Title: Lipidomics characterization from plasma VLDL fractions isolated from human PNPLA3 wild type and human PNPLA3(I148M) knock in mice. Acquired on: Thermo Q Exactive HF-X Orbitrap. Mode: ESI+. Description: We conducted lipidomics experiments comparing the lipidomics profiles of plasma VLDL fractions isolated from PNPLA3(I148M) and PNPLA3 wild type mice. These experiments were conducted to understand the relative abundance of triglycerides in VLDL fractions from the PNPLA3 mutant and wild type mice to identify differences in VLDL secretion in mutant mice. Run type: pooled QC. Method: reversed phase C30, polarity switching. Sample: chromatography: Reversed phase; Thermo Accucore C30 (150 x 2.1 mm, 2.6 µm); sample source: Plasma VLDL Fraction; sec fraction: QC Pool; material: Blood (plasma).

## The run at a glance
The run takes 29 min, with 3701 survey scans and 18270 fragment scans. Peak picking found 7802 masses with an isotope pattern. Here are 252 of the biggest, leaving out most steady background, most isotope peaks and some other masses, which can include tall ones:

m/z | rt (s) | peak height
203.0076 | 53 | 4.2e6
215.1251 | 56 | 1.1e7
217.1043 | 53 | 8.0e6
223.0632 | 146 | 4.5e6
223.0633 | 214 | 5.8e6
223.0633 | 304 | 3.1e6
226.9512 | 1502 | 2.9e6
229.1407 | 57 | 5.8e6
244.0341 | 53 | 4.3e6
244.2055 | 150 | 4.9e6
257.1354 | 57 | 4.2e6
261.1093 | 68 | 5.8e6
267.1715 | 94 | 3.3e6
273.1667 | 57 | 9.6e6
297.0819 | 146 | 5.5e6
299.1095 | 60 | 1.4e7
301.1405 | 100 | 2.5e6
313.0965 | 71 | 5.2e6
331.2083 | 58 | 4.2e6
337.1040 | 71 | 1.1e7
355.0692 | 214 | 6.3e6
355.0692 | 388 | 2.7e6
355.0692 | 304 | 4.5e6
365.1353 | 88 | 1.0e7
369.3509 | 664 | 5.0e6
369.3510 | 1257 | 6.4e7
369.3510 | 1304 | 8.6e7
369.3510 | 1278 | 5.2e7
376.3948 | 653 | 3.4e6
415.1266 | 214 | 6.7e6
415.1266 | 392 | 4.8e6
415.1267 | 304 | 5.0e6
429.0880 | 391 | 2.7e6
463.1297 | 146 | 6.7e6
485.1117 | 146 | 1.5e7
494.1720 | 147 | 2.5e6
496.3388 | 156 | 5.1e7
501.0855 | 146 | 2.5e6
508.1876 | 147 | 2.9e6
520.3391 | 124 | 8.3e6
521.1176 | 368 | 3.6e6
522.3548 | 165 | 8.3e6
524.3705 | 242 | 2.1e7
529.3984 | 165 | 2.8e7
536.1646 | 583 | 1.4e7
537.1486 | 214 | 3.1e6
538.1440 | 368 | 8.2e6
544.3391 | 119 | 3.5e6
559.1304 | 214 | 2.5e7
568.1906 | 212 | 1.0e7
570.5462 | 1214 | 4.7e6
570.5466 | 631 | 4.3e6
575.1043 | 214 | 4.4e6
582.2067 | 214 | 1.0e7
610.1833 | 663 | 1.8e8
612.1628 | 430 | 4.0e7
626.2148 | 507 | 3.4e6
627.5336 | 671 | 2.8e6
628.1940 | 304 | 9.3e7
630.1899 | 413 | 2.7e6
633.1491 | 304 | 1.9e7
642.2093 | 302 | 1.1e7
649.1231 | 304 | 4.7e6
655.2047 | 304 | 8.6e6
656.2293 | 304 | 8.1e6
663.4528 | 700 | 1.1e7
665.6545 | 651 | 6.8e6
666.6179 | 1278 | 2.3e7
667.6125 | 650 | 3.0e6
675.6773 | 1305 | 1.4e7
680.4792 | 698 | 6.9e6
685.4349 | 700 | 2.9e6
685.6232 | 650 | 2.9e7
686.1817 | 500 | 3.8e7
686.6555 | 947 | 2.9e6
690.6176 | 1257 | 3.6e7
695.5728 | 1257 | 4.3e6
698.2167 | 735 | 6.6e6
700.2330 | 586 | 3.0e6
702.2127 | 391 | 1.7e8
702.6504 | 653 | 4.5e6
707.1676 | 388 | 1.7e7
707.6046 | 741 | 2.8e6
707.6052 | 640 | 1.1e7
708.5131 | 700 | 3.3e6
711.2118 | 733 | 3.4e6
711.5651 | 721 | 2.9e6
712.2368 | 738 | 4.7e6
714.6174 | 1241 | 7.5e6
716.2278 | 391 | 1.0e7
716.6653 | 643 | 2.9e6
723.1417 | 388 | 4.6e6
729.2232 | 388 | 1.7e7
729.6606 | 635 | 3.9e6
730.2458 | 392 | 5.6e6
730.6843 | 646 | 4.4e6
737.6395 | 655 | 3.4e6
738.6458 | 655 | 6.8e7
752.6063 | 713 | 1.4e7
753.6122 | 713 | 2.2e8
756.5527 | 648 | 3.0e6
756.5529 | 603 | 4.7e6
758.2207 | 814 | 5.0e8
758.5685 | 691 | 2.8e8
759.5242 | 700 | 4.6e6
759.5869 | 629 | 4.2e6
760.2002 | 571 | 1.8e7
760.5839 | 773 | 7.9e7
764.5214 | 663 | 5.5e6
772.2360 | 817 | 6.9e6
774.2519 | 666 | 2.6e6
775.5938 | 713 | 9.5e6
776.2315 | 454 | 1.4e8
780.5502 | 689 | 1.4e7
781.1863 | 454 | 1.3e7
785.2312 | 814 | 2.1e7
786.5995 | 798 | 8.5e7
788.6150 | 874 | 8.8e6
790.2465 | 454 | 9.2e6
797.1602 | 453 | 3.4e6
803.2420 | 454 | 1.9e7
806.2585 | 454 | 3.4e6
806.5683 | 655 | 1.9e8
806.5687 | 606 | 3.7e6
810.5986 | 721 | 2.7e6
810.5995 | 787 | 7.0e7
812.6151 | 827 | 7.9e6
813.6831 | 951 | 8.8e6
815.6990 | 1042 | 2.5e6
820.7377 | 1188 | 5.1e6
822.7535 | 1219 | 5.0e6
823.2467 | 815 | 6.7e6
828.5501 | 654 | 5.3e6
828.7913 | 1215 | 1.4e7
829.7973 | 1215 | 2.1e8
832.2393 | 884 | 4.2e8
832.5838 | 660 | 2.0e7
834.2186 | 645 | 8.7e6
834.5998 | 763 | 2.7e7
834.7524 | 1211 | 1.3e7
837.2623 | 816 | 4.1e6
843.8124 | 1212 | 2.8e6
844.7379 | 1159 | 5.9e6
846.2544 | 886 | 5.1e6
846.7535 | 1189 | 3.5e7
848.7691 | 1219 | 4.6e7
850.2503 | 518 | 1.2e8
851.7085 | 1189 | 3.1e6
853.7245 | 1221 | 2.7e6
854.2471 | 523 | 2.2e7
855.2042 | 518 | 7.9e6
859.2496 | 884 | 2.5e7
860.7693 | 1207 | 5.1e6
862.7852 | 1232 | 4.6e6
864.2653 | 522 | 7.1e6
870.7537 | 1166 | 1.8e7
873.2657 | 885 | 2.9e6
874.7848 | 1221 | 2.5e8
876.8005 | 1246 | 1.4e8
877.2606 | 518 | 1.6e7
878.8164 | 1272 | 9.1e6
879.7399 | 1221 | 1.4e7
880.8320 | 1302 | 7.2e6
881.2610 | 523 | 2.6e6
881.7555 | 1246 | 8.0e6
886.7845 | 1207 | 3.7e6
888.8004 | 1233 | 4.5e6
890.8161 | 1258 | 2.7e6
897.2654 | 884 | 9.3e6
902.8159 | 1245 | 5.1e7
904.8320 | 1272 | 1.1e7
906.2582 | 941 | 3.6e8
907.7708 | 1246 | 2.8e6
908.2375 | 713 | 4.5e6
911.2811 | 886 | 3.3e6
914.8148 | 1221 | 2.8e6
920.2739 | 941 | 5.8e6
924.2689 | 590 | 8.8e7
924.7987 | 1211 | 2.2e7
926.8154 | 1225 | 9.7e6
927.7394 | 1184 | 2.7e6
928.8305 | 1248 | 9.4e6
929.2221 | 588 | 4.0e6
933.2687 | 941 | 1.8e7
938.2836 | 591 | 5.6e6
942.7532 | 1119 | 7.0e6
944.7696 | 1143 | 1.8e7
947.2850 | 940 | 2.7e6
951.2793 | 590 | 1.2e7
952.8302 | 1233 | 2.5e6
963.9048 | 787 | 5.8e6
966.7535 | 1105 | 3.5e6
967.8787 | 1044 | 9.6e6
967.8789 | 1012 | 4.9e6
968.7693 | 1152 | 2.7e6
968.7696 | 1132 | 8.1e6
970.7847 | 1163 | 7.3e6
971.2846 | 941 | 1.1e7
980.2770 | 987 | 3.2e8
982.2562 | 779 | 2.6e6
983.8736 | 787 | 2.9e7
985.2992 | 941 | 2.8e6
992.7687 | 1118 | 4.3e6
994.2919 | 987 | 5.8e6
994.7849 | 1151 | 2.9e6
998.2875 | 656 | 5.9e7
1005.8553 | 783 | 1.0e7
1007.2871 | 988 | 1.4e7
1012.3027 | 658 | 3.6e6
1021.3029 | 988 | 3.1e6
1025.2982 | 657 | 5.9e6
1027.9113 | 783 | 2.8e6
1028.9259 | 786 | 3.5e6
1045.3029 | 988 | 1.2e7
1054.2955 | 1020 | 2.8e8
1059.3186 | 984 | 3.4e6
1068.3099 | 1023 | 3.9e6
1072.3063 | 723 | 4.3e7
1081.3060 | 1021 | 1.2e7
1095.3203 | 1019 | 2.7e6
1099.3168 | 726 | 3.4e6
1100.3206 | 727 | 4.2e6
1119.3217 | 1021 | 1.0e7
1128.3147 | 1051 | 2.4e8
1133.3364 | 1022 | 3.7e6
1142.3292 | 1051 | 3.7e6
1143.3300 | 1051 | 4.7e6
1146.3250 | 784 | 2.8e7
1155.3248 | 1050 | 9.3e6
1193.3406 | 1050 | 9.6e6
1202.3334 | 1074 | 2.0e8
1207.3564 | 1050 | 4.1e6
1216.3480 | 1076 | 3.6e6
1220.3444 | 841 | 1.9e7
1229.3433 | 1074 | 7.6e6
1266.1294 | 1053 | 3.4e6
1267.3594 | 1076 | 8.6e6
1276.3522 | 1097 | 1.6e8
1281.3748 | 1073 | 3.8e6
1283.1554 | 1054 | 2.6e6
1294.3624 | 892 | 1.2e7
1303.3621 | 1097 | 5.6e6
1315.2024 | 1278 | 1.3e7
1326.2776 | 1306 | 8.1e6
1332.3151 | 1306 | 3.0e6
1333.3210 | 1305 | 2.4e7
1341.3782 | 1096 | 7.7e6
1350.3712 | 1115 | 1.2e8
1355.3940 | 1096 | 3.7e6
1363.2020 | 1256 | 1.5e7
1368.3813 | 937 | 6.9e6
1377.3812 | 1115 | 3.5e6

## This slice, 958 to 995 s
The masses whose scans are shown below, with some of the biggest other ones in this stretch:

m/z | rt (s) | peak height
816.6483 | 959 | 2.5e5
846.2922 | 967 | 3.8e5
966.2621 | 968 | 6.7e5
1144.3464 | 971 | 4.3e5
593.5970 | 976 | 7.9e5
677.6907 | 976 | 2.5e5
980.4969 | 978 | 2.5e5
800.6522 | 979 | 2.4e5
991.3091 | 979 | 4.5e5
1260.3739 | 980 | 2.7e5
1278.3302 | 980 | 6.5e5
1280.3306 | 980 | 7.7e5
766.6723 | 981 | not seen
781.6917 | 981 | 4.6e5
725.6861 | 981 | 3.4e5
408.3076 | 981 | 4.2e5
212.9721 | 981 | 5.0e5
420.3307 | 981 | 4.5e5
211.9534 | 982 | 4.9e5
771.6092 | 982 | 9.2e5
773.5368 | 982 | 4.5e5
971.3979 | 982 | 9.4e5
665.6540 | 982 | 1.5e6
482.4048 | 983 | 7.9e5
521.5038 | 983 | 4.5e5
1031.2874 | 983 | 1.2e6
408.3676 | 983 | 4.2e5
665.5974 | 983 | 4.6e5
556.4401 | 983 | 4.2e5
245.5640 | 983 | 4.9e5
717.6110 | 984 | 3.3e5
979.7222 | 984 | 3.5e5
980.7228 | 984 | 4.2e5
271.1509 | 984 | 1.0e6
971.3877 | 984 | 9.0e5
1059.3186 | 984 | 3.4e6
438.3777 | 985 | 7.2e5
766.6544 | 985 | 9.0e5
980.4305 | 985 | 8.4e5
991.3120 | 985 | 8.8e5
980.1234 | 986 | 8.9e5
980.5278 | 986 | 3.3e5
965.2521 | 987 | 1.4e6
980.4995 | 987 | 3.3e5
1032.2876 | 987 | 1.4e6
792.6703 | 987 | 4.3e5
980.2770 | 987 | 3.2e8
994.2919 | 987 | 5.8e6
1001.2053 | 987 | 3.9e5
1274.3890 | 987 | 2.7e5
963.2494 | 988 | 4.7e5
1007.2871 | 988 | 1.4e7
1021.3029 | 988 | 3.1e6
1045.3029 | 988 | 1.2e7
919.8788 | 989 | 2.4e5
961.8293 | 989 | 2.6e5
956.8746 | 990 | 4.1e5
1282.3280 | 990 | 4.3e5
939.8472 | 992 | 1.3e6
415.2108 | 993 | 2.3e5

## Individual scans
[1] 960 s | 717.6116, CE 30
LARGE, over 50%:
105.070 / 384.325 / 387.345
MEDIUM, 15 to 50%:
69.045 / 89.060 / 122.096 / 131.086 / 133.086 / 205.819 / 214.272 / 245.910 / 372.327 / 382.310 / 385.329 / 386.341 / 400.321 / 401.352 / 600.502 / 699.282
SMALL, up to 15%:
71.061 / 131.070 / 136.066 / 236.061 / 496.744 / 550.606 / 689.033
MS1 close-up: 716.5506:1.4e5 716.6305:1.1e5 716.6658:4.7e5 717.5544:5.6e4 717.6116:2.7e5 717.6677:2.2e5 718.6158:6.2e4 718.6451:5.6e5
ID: Fragments with one fitting formula: 133.086 C6H13O3+, 131.086 C10H11+, 131.070 C6H11O3+, 122.096 C8H12N+, 105.070 C8H9+, 89.060 C4H9O2+, 69.045 C3H5N2+. Possible markers: 133.086 (polyethylene glycol unit), 89.060 (polyethylene glycol unit). Formula: undetermined. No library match. The spectrum may be mixed.

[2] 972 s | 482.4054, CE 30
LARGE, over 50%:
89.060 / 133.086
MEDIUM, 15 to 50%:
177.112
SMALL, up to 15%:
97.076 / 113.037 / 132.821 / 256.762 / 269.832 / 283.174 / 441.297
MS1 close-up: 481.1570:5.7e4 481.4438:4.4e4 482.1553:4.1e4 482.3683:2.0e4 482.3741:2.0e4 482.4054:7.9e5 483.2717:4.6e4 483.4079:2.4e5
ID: Ion C25H56NO7+, likely [M+NH4]+ of C25H52O7; structure open. Class: Organooxygen compounds.
Possible structures for C25H52O7 [M+NH4]+ (probability): CCCCCCCCCCCCCOCCOCCOCCOCCOCCOCCO, p=28%; CCCCCCCCCCCC(C)OCCOCCOCCOCCOCCOCCO (in silico), p=6%; none of these, p=66%

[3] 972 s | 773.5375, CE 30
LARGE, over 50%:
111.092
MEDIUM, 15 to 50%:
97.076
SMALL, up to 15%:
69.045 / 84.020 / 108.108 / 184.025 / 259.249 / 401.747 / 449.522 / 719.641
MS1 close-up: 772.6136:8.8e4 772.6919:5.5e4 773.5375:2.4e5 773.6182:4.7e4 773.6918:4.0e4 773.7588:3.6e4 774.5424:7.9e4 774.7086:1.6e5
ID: Fragments with one fitting formula: 111.092 C6H11N2+, 97.076 C5H9N2+, 69.045 C3H5N2+. Formula: undetermined. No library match.

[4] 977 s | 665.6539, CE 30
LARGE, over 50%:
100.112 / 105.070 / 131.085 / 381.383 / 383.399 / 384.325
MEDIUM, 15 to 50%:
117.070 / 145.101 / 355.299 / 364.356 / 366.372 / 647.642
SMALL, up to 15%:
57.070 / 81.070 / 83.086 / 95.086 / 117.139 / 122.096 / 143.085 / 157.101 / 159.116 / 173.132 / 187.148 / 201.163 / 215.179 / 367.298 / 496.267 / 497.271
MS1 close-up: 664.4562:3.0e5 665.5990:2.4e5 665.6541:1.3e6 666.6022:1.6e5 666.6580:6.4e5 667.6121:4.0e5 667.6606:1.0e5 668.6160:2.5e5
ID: Ion C42H85N2O3+, likely [M+H]+ of C42H84N2O3; structure open.

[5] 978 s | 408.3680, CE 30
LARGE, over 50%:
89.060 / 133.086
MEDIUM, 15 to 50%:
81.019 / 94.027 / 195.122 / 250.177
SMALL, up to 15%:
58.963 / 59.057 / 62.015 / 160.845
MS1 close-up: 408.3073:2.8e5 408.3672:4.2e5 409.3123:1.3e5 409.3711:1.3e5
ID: Ion C22H50NO5+, likely [M+NH4]+ of C22H46O5; structure open. Class: Organooxygen compounds.
Peaks: m/z 195.122 C8H19O5+
Possible structures for C22H46O5 [M+NH4]+ (probability): 2-[2-[2-(2-tetradecoxyethoxy)ethoxy]ethoxy]ethanol, CCCCCCCCCCCCCCOCCOCCOCCOCCO, p=14%; CCCCCCCCCCCCC(C)OCCOCCOCCOCCO (in silico), p=3%; none of these, p=83%

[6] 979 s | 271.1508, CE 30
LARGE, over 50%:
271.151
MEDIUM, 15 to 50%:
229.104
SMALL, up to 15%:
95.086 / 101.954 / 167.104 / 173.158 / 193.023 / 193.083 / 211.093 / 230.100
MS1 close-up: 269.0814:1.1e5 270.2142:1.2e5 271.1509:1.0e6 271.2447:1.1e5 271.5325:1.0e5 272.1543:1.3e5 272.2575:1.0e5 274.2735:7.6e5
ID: Losses from the precursor: C3H6 to 229.104. Fragments with one fitting formula: 95.086 C7H11+. Formula: undetermined. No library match.

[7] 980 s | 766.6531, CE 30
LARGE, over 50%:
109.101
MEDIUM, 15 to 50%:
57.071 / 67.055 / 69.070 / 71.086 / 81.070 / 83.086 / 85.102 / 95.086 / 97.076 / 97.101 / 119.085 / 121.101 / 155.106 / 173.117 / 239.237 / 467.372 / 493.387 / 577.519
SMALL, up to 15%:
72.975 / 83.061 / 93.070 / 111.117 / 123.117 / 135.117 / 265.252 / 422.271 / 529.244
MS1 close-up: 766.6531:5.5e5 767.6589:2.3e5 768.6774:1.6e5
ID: Best ion formula, uncertain: C46H88NO7+.
Peaks: m/z 577.519 C37H69O4+; m/z 467.372 C28H51O5+; m/z 265.252 C18H33O+; m/z 239.237 C16H31O+; m/z 173.117 C9H17O3+; m/z 155.106 C9H15O2+; m/z 135.117 C10H15+; m/z 123.117 C9H15+; m/z 121.101 C9H13+; m/z 119.085 C9H11+; m/z 111.117 C8H15+; m/z 109.101 C8H13+; m/z 97.101 C7H13+; m/z 95.086 C7H11+; m/z 93.070 C7H9+; m/z 85.102 C6H13+; m/z 83.086 C6H11+; m/z 81.070 C6H9+; m/z 71.086 C5H11+; m/z 69.070 C5H9+; m/z 67.055 C5H7+; m/z 57.071 C4H9+

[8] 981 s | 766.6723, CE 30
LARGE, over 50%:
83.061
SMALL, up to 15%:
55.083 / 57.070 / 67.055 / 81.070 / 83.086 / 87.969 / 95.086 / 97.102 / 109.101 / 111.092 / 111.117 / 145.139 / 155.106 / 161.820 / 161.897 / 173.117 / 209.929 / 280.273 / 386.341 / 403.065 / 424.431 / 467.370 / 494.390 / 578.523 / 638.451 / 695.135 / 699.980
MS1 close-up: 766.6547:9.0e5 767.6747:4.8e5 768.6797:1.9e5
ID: Fragments with one fitting formula: 109.101 C8H13+, 95.086 C7H11+, 83.061 C4H7N2+, 81.070 C6H9+. Formula: undetermined. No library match.

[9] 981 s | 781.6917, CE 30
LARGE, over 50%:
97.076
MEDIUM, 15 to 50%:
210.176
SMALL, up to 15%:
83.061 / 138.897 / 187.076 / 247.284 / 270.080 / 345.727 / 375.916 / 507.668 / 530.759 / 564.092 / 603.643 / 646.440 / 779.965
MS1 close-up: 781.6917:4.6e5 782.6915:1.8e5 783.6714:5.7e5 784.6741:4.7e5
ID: Fragments with one fitting formula: 97.076 C5H9N2+, 83.061 C4H7N2+. Formula: undetermined. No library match.

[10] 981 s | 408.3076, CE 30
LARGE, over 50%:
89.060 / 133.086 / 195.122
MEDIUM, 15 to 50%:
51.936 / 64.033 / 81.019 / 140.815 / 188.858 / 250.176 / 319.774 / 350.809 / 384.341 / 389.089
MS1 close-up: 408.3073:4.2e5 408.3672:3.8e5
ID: Fragments with one fitting formula: 133.086 C6H13O3+, 89.060 C4H9O2+. Possible markers: 133.086 (polyethylene glycol unit), 89.060 (polyethylene glycol unit). Formula: undetermined. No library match.

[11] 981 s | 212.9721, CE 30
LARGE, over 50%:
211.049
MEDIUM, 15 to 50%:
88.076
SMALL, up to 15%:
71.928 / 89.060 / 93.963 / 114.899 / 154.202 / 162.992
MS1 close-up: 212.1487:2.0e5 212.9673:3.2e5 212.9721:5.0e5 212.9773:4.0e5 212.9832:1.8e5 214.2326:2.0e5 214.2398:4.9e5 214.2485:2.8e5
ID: Formula: undetermined. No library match. The spectrum may be mixed.

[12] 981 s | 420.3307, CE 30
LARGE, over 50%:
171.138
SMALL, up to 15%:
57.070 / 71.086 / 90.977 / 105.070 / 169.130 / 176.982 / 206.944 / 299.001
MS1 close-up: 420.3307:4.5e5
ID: Ion C22H46NO6+, likely [M+NH4]+ of C22H42O6; structure open.
Peaks: m/z 171.138 C10H19O2+; m/z 105.070 C8H9+; m/z 71.086 C5H11+; m/z 57.070 C4H9+
Possible structures for C22H42O6 [M+NH4]+ (probability): Triethylene glycol bis(2-ethylhexanoate), CCCCC(CC)C(=O)OCCOCCOCCOC(=O)C(CC)CCCC, p=22%; none of these, p=78%

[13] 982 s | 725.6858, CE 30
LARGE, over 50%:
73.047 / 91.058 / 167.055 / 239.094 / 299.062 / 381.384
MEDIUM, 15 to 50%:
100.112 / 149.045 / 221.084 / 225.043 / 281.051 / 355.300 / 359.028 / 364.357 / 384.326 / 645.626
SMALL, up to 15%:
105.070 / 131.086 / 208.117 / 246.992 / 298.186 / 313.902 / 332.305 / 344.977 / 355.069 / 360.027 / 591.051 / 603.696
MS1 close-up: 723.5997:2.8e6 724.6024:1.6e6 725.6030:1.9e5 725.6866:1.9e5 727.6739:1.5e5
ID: Fragments with one fitting formula: 149.045 C5H9O5+, 105.070 C8H9+, 100.112 C6H14N+. Formula: undetermined. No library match. The spectrum may be mixed.

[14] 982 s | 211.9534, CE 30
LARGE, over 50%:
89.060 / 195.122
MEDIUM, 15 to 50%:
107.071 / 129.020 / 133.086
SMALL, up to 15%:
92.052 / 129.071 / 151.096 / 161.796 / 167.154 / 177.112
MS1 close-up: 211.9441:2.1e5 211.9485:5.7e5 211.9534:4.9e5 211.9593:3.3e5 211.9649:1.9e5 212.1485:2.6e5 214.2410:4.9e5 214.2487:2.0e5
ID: Formula: undetermined. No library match. The spectrum may be mixed.

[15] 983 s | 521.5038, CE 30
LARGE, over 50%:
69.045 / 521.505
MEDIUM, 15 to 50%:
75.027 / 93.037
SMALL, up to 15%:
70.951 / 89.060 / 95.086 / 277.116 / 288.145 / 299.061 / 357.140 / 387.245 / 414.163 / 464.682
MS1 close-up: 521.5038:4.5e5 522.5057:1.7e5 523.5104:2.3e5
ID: Fragments with one fitting formula: 95.086 C7H11+, 89.060 C4H9O2+, 69.045 C3H5N2+. Formula: undetermined. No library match.

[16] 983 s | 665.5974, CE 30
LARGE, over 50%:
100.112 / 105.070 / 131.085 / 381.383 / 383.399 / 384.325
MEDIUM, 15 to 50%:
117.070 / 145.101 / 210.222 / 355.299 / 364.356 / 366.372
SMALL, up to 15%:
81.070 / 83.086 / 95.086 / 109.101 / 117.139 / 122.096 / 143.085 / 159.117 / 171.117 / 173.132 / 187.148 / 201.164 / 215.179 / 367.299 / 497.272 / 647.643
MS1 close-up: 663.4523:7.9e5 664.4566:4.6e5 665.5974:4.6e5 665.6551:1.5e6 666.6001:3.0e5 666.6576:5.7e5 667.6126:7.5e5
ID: Fragments with one fitting formula: 173.132 C13H17+, 171.117 C13H15+, 159.117 C12H15+, 145.101 C11H13+, 143.085 C11H11+, 131.085 C10H11+, 122.096 C8H12N+, 117.139 C6H17N2+, 117.070 C9H9+, 109.101 C8H13+, 105.070 C8H9+, 100.112 C6H14N+, 95.086 C7H11+, 83.086 C6H11+, 81.070 C6H9+. Formula: undetermined. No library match. The spectrum may be mixed.

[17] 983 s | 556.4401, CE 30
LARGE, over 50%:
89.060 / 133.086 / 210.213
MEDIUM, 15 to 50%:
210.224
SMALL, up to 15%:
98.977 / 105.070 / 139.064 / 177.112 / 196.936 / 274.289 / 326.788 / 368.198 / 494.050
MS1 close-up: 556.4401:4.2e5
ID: Ion C28H62NO9+, likely [M+NH4]+ of C28H58O9; structure open. This scan alone may not settle the call.
Peaks: m/z 177.112 C8H17O4+; m/z 133.086 C6H13O3+; m/z 105.070 C8H9+; m/z 89.060 C4H9O2+
Possible structures for C28H58O9 [M+NH4]+ (probability): Octaethylene glycol monododecyl ether, CCCCCCCCCCCCOCCOCCOCCOCCOCCOCCOCCOCCO, p=37%; none of these, p=63%

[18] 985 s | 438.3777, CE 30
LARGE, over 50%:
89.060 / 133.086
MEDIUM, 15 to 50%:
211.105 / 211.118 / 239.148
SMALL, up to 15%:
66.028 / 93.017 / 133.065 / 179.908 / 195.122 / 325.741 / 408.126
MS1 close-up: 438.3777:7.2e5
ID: Ion C23H52NO6+, likely [M+NH4]+ of C23H48O6; structure open. Class: Organooxygen compounds.
Peaks: m/z 239.148 C10H23O6+; m/z 211.118 C8H19O6+; m/z 133.065 C9H9O+
Possible structures for C23H48O6 [M+NH4]+ (probability): 2-[2-[2-[2-(2-tridecoxyethoxy)ethoxy]ethoxy]ethoxy]ethanol, CCCCCCCCCCCCCOCCOCCOCCOCCOCCO, p=13%; CCCCCCCCCCCC(C)OCCOCCOCCOCCOCCO (in silico), p=8%; CCCCCCCC(CCCCC)OCCOCCOCCOCCOCCO, p=3%; none of these, p=76%

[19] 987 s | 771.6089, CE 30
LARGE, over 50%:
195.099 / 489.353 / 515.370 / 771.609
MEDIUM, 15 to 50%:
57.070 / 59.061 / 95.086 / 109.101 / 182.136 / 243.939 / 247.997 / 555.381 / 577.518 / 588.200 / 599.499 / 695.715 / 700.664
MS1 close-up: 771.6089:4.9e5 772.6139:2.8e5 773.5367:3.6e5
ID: Best ion formula, uncertain: C46H84NaO7+.
Peaks: m/z 771.609 C46H84NaO7+ (precursor); m/z 515.370 C30H52NaO5+; m/z 195.099 C9H16NaO3+; m/z 109.101 C8H13+; m/z 95.086 C7H11+; m/z 57.070 C4H9+

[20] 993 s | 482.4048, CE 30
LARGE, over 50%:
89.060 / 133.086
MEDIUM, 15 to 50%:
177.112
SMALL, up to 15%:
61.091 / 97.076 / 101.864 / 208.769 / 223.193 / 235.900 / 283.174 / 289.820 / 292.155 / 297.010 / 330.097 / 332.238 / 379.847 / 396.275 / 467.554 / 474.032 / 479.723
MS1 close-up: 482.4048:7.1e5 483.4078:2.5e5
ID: Best ion formula, uncertain: C25H56NO7+. The call may need more than this one scan.
Possible structures for C25H52O7 [M+NH4]+ (probability): CCCCCCCCCCCCCOCCOCCOCCOCCOCCOCCO, p=18%; CCCCCCCCCCCC(C)OCCOCCOCCOCCOCCOCCO (in silico), p=4%; none of these, p=78%

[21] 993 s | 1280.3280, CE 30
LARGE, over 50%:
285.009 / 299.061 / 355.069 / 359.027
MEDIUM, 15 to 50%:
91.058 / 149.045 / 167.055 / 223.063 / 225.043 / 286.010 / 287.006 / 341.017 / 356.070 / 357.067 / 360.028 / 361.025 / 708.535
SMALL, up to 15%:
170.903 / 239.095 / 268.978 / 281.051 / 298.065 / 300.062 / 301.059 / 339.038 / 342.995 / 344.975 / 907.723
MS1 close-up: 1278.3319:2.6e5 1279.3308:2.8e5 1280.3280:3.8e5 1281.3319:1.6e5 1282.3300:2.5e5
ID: Reads as siloxane background ion.

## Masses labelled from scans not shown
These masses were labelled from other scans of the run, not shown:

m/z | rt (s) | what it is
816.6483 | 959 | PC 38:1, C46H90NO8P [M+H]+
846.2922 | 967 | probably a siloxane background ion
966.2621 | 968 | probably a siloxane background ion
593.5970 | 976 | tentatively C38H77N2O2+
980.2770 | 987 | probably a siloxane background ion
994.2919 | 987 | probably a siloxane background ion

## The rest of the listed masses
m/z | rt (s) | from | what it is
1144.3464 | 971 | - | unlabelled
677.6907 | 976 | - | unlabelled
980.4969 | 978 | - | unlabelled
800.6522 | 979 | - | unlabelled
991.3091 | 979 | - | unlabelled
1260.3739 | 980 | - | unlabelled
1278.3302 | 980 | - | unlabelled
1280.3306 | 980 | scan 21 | probably a siloxane background ion
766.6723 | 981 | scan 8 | unlabelled
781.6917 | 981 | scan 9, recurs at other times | unlabelled (perhaps background, or a peak's tail)
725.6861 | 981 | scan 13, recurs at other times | unlabelled (perhaps background, or a peak's tail)
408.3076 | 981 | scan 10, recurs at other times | unlabelled (perhaps background, or a peak's tail)
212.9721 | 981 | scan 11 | unlabelled
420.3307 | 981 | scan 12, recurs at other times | probably C22H42O6 [M+NH4]+ (perhaps background, or a peak's tail)
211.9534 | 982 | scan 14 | unlabelled
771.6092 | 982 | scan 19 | tentatively C46H84NaO7+
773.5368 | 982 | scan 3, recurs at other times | unlabelled (perhaps background, or a peak's tail)
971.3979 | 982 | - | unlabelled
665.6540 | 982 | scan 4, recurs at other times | probably C42H84N2O3 [M+H]+ (perhaps background, or a peak's tail)
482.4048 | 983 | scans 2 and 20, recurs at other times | probably C25H52O7 [M+NH4]+ (perhaps background, or a peak's tail)
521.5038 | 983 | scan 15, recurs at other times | unlabelled (perhaps background, or a peak's tail)
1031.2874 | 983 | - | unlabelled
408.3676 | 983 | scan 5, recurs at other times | probably C22H46O5 [M+NH4]+ (perhaps background, or a peak's tail)
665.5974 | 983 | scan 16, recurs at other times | unlabelled (perhaps background, or a peak's tail)
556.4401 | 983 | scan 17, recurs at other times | probably C28H58O9 [M+NH4]+ (perhaps background, or a peak's tail)
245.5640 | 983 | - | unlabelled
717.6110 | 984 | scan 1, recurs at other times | unlabelled (perhaps background, or a peak's tail)
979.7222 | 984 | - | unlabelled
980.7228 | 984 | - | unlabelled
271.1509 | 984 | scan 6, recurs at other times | unlabelled (perhaps background, or a peak's tail)
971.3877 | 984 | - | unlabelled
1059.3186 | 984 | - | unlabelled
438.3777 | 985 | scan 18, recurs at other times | probably C23H48O6 [M+NH4]+ (perhaps background, or a peak's tail)
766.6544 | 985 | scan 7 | tentatively C46H88NO7+
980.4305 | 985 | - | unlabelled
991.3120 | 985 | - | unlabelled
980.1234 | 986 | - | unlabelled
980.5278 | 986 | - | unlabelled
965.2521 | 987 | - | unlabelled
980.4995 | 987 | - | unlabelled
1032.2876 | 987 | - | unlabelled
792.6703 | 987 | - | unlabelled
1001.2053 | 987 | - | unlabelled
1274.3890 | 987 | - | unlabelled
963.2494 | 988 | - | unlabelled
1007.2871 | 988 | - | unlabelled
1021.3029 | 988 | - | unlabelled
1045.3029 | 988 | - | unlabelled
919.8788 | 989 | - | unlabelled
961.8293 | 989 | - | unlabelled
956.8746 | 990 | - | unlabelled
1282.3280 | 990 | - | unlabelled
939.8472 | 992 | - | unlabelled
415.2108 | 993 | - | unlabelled